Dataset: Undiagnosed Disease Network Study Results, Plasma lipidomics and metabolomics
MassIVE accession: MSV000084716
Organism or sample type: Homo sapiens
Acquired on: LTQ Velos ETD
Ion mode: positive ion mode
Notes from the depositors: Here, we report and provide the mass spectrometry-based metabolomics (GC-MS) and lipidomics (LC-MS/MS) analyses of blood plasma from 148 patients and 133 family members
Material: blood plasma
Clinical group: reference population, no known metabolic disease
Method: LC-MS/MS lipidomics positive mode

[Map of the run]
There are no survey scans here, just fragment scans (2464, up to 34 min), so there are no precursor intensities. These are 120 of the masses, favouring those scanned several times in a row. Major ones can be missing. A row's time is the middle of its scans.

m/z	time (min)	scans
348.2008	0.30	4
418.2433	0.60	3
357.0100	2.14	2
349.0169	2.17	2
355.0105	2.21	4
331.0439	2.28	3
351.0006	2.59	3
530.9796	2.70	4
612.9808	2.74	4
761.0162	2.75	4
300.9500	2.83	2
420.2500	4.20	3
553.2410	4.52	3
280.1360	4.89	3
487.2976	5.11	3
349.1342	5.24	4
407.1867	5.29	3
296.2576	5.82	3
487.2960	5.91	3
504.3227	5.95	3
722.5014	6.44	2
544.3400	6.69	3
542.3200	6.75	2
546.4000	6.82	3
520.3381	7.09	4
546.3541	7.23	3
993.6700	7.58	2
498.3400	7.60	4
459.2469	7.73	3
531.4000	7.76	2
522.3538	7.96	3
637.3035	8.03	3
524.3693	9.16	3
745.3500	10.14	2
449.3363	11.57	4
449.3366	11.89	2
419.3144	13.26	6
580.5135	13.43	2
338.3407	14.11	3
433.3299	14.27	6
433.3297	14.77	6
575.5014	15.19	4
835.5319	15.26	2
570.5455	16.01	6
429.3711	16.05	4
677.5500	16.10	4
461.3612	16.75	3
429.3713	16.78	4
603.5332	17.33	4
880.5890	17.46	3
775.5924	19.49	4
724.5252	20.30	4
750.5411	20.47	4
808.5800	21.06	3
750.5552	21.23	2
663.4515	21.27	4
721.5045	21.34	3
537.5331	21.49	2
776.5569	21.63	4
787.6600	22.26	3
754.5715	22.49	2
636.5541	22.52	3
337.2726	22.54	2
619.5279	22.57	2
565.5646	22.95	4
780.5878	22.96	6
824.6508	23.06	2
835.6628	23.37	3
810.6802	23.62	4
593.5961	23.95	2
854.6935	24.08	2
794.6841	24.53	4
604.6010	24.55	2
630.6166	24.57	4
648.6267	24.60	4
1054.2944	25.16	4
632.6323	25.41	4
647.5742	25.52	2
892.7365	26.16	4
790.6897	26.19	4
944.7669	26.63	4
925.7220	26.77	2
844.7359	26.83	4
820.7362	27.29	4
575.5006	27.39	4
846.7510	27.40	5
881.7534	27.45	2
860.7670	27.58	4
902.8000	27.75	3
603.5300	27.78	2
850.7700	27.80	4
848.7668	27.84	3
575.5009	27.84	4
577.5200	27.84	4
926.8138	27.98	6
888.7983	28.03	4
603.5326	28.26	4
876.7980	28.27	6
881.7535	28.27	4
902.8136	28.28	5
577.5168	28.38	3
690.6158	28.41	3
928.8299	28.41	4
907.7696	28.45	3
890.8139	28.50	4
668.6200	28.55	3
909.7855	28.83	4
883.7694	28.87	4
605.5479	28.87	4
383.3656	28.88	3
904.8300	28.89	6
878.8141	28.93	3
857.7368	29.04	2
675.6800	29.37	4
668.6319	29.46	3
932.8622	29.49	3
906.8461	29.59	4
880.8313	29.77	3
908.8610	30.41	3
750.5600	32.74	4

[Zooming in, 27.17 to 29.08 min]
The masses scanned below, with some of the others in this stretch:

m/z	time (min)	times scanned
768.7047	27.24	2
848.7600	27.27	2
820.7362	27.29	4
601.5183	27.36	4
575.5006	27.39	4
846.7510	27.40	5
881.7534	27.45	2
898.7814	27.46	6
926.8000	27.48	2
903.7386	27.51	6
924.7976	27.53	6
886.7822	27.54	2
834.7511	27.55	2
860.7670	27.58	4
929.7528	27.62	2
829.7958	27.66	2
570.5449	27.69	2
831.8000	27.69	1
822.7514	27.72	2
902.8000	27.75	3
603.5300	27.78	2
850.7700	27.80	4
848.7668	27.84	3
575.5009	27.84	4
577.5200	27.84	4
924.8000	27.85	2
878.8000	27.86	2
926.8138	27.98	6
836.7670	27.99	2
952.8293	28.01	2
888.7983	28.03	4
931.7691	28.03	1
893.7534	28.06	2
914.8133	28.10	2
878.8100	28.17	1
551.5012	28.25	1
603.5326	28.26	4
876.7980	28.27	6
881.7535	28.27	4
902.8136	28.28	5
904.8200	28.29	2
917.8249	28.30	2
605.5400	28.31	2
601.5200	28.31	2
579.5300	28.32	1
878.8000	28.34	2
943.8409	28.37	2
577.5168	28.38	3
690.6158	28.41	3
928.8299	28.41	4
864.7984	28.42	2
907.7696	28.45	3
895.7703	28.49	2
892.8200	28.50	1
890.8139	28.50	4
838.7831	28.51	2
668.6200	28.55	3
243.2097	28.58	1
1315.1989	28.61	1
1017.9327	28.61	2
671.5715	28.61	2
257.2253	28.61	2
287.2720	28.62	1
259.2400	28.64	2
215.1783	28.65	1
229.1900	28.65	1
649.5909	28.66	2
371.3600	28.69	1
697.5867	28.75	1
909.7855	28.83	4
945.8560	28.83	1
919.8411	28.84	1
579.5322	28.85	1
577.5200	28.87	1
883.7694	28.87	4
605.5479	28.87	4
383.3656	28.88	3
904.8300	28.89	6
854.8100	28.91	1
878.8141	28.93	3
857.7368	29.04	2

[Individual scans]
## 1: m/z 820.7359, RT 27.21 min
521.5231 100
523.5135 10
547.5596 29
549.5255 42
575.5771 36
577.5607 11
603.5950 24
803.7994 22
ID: Ion formula probably C51H98NO6+. Some main peaks are unassigned, so the spectrum may be mixed.

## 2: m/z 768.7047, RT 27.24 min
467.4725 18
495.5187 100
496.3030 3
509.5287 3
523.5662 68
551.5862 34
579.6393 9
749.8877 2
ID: Ion formula probably C47H94NO6+. This scan alone may not settle the call.

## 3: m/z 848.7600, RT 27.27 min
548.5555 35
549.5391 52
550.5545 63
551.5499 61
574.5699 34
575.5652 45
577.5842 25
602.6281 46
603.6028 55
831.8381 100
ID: Ion formula probably C53H100NO6+. The selected precursor is its M+2 isotope peak.

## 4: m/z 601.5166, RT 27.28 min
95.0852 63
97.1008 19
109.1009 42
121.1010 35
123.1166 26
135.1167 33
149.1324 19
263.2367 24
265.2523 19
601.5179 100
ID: Ion formula probably C39H69O4+. Estimated probability 0.85.
Peak assignments: 601.5179 C39H69O4+ (precursor) | 265.2523 C18H33O+ | 263.2367 C18H31O+ | 149.1324 C11H17+ | 135.1167 C10H15+ | 123.1166 C9H15+ | 121.1010 C9H13+ | 109.1009 C8H13+ | 97.1008 C7H13+ | 95.0852 C7H11+

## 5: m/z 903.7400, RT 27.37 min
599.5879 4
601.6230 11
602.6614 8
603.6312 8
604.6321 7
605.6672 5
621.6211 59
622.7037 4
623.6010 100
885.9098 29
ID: Composition C57H100NaO6+; not identified further. This scan alone may not settle the call.

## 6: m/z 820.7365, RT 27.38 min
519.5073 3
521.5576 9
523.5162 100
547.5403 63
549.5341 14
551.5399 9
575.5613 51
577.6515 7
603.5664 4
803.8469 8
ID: Composition C51H98NO6+; not identified further. This scan alone may not settle the call.

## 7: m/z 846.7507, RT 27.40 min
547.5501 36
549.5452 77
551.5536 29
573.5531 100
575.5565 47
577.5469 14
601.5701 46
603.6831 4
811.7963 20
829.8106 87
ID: Ion formula probably C53H100NO6+. This scan alone may not settle the call.

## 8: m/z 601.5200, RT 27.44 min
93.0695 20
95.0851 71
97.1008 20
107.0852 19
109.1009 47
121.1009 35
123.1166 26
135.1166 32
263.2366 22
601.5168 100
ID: Ion C39H69O4+, likely [M+H-H2O]+ of C39H70O5; structure open. Estimated probability 0.85.
Peak assignments: 601.5168 C39H69O4+ (precursor) | 263.2366 C18H31O+ | 135.1166 C10H15+ | 123.1166 C9H15+ | 121.1009 C9H13+ | 109.1009 C8H13+ | 107.0852 C8H11+ | 97.1008 C7H13+ | 95.0851 C7H11+ | 93.0695 C7H9+

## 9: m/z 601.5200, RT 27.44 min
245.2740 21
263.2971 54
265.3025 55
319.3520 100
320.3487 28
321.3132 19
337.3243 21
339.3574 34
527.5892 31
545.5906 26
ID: No confident match or formula.

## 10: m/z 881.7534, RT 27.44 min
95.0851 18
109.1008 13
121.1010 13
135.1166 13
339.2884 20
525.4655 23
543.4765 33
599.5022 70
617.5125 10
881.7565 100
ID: Ion C57H101O6+, likely [M+H]+ of C57H100O6; structure open. Estimated probability 0.94.
Peak assignments: 881.7565 C57H101O6+ (precursor) | 617.5125 C39H69O5+ | 599.5022 C39H67O4+ | 543.4765 C36H63O3+ | 525.4655 C36H61O2+ | 339.2884 C21H39O3+ | 135.1166 C10H15+ | 121.1010 C9H13+ | 109.1008 C8H13+ | 95.0851 C7H11+

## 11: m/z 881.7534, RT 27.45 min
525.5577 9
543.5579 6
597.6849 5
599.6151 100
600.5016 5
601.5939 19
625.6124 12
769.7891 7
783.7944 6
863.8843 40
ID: Ion formula probably C57H101O6+. This scan alone may not settle the call.

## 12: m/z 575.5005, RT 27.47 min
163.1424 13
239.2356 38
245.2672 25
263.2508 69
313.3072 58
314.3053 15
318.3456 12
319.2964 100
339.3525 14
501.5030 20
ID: Ion formula probably C37H67O4+. This scan alone may not settle the call.

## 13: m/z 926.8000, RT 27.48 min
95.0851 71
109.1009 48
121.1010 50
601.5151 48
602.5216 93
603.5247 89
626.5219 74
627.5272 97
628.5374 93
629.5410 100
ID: By mass alone: 121.1010 C9H13+, 109.1009 C8H13+, 95.0851 C7H11+.

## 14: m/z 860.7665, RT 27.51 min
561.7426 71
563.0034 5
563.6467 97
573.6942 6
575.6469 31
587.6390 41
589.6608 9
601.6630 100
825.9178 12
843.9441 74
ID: Ion formula probably C54H102NO6+.
Peak assignments: 601.6630 C43H85+ | 575.6469 C41H83+ | 563.6467 C40H83+

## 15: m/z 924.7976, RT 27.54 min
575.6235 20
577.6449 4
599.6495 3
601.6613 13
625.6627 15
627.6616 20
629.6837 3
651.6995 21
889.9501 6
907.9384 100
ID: Ion formula probably C59H106NO6+. Some main peaks are unassigned, so the spectrum may be mixed.

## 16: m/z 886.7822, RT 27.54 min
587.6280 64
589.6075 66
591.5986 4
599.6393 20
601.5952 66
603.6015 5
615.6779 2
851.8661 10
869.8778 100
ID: Ion formula probably C56H104NO6+.

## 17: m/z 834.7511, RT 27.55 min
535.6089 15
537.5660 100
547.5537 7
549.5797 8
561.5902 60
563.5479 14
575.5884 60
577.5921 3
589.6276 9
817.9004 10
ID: Ion formula probably C52H100NO6+. This scan alone may not settle the call.

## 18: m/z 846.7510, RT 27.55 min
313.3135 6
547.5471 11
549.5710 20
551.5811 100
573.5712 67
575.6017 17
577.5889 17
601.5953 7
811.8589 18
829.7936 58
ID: Composition C53H100NO6+; not identified further. This scan alone may not settle the call.

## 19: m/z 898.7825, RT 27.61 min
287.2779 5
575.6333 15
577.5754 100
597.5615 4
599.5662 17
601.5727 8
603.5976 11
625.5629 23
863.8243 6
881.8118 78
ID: Elutes with scan 10, and together they fit one molecule, C57H100O6, as [M+H]+ there and [M+NH4]+ here. That would make the ion C57H104NO6+.

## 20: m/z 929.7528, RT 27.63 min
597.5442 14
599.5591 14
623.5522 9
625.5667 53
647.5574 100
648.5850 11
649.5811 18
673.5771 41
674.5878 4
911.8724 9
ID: Ion formula probably C59H102NaO6+.
Peak assignments: 673.5771 C43H77O5+ | 599.5591 C37H75O5+ | 597.5442 C37H73O5+

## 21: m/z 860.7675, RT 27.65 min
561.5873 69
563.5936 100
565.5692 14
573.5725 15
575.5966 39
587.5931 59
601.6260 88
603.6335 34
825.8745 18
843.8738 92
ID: Ion formula probably C54H102NO6+. This scan alone may not settle the call.

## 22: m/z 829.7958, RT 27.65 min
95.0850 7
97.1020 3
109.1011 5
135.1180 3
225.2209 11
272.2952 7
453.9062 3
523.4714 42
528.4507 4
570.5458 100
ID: By mass alone: 109.1011 C8H13+, 95.0850 C7H11+.

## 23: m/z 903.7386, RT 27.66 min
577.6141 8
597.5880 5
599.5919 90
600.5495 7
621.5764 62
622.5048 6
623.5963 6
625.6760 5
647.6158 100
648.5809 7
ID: This mass peaks at the same time as that of scan 10, and the two masses fit one molecule, C57H100O6, as [M+H]+ there and [M+Na]+ here. So this ion is probably C57H100NaO6+.

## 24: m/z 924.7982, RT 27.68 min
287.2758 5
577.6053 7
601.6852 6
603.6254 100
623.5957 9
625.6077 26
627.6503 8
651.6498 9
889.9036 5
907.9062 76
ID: Ion formula probably C59H106NO6+. This scan alone may not settle the call.

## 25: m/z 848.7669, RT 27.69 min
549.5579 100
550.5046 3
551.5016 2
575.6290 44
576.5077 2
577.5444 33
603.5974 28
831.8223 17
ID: Ion formula probably C53H102NO6+.

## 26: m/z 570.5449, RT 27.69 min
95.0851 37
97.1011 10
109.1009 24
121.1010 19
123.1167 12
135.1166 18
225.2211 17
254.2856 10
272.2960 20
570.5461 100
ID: By mass alone: 135.1166 C10H15+, 123.1167 C9H15+, 121.1010 C9H13+, 109.1009 C8H13+, 97.1011 C7H13+, 95.0851 C7H11+.

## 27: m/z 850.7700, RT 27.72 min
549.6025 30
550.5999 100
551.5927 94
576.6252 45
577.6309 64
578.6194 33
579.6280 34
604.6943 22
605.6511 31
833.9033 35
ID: Ion formula probably C53H102NO6+. The selected precursor is its M+2 isotope peak.

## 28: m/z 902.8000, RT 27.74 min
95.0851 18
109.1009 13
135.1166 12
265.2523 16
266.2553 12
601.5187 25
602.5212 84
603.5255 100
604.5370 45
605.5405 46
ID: By mass alone: 135.1166 C10H15+, 109.1009 C8H13+, 95.0851 C7H11+.

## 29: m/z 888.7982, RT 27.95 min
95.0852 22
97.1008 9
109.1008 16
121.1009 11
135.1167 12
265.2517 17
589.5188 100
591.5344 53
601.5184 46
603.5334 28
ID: Level 3: TG 53:3 | C56H102O6 | [M+NH4]+.
Peak assignments: 603.5334 C39H71O4+ | 601.5184 C39H69O4+ | 591.5344 C38H71O4+ | 589.5188 C38H69O4+ | 265.2517 C18H33O+ | 135.1167 C10H15+ | 121.1009 C9H13+ | 109.1008 C8H13+ | 97.1008 C7H13+ | 95.0852 C7H11+

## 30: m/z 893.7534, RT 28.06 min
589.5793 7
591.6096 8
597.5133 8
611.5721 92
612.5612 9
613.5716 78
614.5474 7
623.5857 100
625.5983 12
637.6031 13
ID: Elutes with scan 29, and together they fit one molecule, C56H102O6, as [M+NH4]+ there and [M+Na]+ here. The ion is then C56H102NaO6+.

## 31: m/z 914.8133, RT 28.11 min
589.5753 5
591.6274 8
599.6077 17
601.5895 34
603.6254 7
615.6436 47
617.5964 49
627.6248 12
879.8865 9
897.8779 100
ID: Ion formula probably C58H108NO6+.

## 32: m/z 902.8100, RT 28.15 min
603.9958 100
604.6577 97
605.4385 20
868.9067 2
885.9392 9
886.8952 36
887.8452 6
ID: Composition C57H108NO6+; not identified further. This scan alone may not settle the call. Some main peaks are unassigned, so the spectrum may be mixed.

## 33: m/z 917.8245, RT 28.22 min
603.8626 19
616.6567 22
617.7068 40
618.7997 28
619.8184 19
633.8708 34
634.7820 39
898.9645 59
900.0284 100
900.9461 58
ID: Ion formula probably C57H109N2O6+. This ion alone may not settle the call.

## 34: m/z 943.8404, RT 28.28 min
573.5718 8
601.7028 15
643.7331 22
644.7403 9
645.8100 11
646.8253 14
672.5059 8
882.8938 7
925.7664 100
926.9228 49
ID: Ion formula probably C59H111N2O6+. This ion alone may not settle the call.

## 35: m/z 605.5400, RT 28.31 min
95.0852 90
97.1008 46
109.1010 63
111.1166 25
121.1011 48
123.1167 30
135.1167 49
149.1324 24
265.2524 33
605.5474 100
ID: Formula candidates: C39H74O2P+, score 0.22. By mass alone: 149.1324 C11H17+, 135.1167 C10H15+, 123.1167 C9H15+, 121.1011 C9H13+, 111.1166 C8H15+, 109.1010 C8H13+, 97.1008 C7H13+, 95.0852 C7H11+.

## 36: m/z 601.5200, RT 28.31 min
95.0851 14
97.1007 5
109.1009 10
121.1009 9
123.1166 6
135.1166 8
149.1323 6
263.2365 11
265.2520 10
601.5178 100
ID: Ion C39H69O4+, likely [M+H-H2O]+ of C39H70O5; structure open. Estimated probability 0.85.
Peak assignments: 601.5178 C39H69O4+ (precursor) | 265.2520 C18H33O+ | 263.2365 C18H31O+ | 149.1323 C11H17+ | 135.1166 C10H15+ | 123.1166 C9H15+ | 121.1009 C9H13+ | 109.1009 C8H13+ | 97.1007 C7H13+ | 95.0851 C7H11+

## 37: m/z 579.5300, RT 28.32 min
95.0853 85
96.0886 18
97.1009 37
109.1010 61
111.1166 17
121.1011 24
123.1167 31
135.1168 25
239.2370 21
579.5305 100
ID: By mass alone: 135.1168 C10H15+, 123.1167 C9H15+, 121.1011 C9H13+, 111.1166 C8H15+, 109.1010 C8H13+, 97.1009 C7H13+, 95.0853 C7H11+.

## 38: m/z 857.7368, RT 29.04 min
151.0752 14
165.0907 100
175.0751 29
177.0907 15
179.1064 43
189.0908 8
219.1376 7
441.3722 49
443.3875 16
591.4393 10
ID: By mass alone: 165.0907 C10H13O2+, 151.0752 C9H11O2+.

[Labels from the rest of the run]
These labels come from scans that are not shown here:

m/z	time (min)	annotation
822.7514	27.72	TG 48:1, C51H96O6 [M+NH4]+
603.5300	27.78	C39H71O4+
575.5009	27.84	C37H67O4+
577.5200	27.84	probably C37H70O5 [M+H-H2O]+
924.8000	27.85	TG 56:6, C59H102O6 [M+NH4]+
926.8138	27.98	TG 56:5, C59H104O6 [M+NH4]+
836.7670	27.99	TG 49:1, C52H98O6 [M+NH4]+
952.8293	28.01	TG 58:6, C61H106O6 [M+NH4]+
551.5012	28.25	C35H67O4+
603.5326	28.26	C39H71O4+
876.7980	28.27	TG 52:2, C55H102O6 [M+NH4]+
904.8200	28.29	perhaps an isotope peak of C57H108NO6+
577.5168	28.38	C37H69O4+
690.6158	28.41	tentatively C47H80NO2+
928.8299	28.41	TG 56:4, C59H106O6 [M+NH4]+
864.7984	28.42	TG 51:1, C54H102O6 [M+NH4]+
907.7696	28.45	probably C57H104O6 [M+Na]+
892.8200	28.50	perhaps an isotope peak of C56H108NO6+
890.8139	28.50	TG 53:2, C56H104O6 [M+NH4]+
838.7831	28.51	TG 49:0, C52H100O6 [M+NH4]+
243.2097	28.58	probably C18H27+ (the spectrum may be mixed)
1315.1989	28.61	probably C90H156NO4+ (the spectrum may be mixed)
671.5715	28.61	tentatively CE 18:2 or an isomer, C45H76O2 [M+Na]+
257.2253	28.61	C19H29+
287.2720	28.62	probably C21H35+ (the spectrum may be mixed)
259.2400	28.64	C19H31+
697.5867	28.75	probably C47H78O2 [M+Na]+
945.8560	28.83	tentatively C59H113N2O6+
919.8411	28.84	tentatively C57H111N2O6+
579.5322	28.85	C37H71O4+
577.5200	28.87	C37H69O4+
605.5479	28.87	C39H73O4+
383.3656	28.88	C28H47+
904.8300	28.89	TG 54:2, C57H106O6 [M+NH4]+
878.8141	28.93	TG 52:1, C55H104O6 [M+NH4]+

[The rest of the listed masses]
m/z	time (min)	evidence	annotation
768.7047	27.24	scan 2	tentatively C47H94NO6+
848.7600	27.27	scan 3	perhaps an isotope peak of C53H100NO6+
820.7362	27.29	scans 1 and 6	tentatively C51H98NO6+ (the spectrum may be mixed)
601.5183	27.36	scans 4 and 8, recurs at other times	probably C39H70O5 [M+H-H2O]+ (perhaps background, or a peak's tail)
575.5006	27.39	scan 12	tentatively C37H67O4+
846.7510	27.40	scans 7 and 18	tentatively C53H100NO6+
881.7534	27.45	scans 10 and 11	probably C57H100O6 [M+H]+
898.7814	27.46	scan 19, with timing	probably [M+NH4]+ of the molecule that gives 881.7534 (C57H100O6)
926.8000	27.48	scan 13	not assigned
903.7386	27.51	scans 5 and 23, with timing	probably [M+Na]+ of the molecule that gives 881.7534 (C57H100O6)
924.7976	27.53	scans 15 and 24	tentatively C59H106NO6+ (the spectrum may be mixed)
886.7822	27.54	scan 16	tentatively C56H104NO6+
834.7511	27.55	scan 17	tentatively C52H100NO6+
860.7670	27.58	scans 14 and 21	tentatively C54H102NO6+
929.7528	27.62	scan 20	tentatively C59H102NaO6+
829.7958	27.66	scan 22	not assigned
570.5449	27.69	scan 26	not assigned
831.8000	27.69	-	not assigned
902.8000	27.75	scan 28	not assigned
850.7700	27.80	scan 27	perhaps an isotope peak of C53H102NO6+
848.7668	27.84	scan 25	tentatively C53H102NO6+
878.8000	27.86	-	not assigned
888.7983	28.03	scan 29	TG 53:3, C56H102O6 [M+NH4]+
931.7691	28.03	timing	probably [M+Na]+ of the molecule that gives 926.8138 (TG 56:5)
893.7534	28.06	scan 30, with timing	probably [M+Na]+ of the molecule that gives 888.7983 (TG 53:3)
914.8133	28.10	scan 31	tentatively C58H108NO6+
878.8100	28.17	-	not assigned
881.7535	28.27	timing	probably [M+Na]+ of the molecule that gives 876.7980 (TG 52:2)
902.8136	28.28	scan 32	probably C57H108NO6+ (the spectrum may be mixed)
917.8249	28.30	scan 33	tentatively C57H109N2O6+
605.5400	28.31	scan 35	not assigned
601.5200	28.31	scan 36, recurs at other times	probably C39H70O5 [M+H-H2O]+ (perhaps background, or a peak's tail)
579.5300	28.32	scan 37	not assigned
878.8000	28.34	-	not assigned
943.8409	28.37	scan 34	tentatively C59H111N2O6+
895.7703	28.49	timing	probably [M+Na]+ of the molecule that gives 890.8139 (TG 53:2)
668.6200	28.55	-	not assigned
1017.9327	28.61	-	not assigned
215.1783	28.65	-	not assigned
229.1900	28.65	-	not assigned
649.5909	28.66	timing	probably [M+H]+ of the molecule that gives 671.5715 (tentatively CE 18:2 or an isomer)
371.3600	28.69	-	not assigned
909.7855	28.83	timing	probably [M+Na]+ of the molecule that gives 904.8300 (TG 54:2)
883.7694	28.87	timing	probably [M+Na]+ of the molecule that gives 878.8141 (TG 52:1)
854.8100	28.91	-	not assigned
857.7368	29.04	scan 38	not assigned

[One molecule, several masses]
- At 27.45 min, 3 masses probably come from one molecule, C57H100O6: 881.7534 [M+H]+, 903.7386 [M+Na]+ and 898.7814 [M+NH4]+.
- At 27.98 min, 2 masses probably come from one molecule, TG 56:5 (C59H104O6): 926.8138 [M+NH4]+ and 931.7691 [M+Na]+.
- At 28.03 min, 2 masses probably come from one molecule, TG 53:3 (C56H102O6): 888.7983 [M+NH4]+ and 893.7534 [M+Na]+.
- At 28.27 min, 2 masses probably come from one molecule, TG 52:2 (C55H102O6): 876.7980 [M+NH4]+ and 881.7535 [M+Na]+.
- At 28.50 min, 2 masses probably come from one molecule, TG 53:2 (C56H104O6): 890.8139 [M+NH4]+ and 895.7703 [M+Na]+.
- At 28.61 min, 2 masses probably come from one molecule, tentatively CE 18:2 or an isomer (C45H76O2): 671.5715 [M+Na]+ and 649.5909 [M+H]+.
- At 28.89 min, 2 masses probably come from one molecule, TG 54:2 (C57H106O6): 904.8300 [M+NH4]+ and 909.7855 [M+Na]+.
- At 28.93 min, 2 masses probably come from one molecule, TG 52:1 (C55H104O6): 878.8141 [M+NH4]+ and 883.7694 [M+Na]+.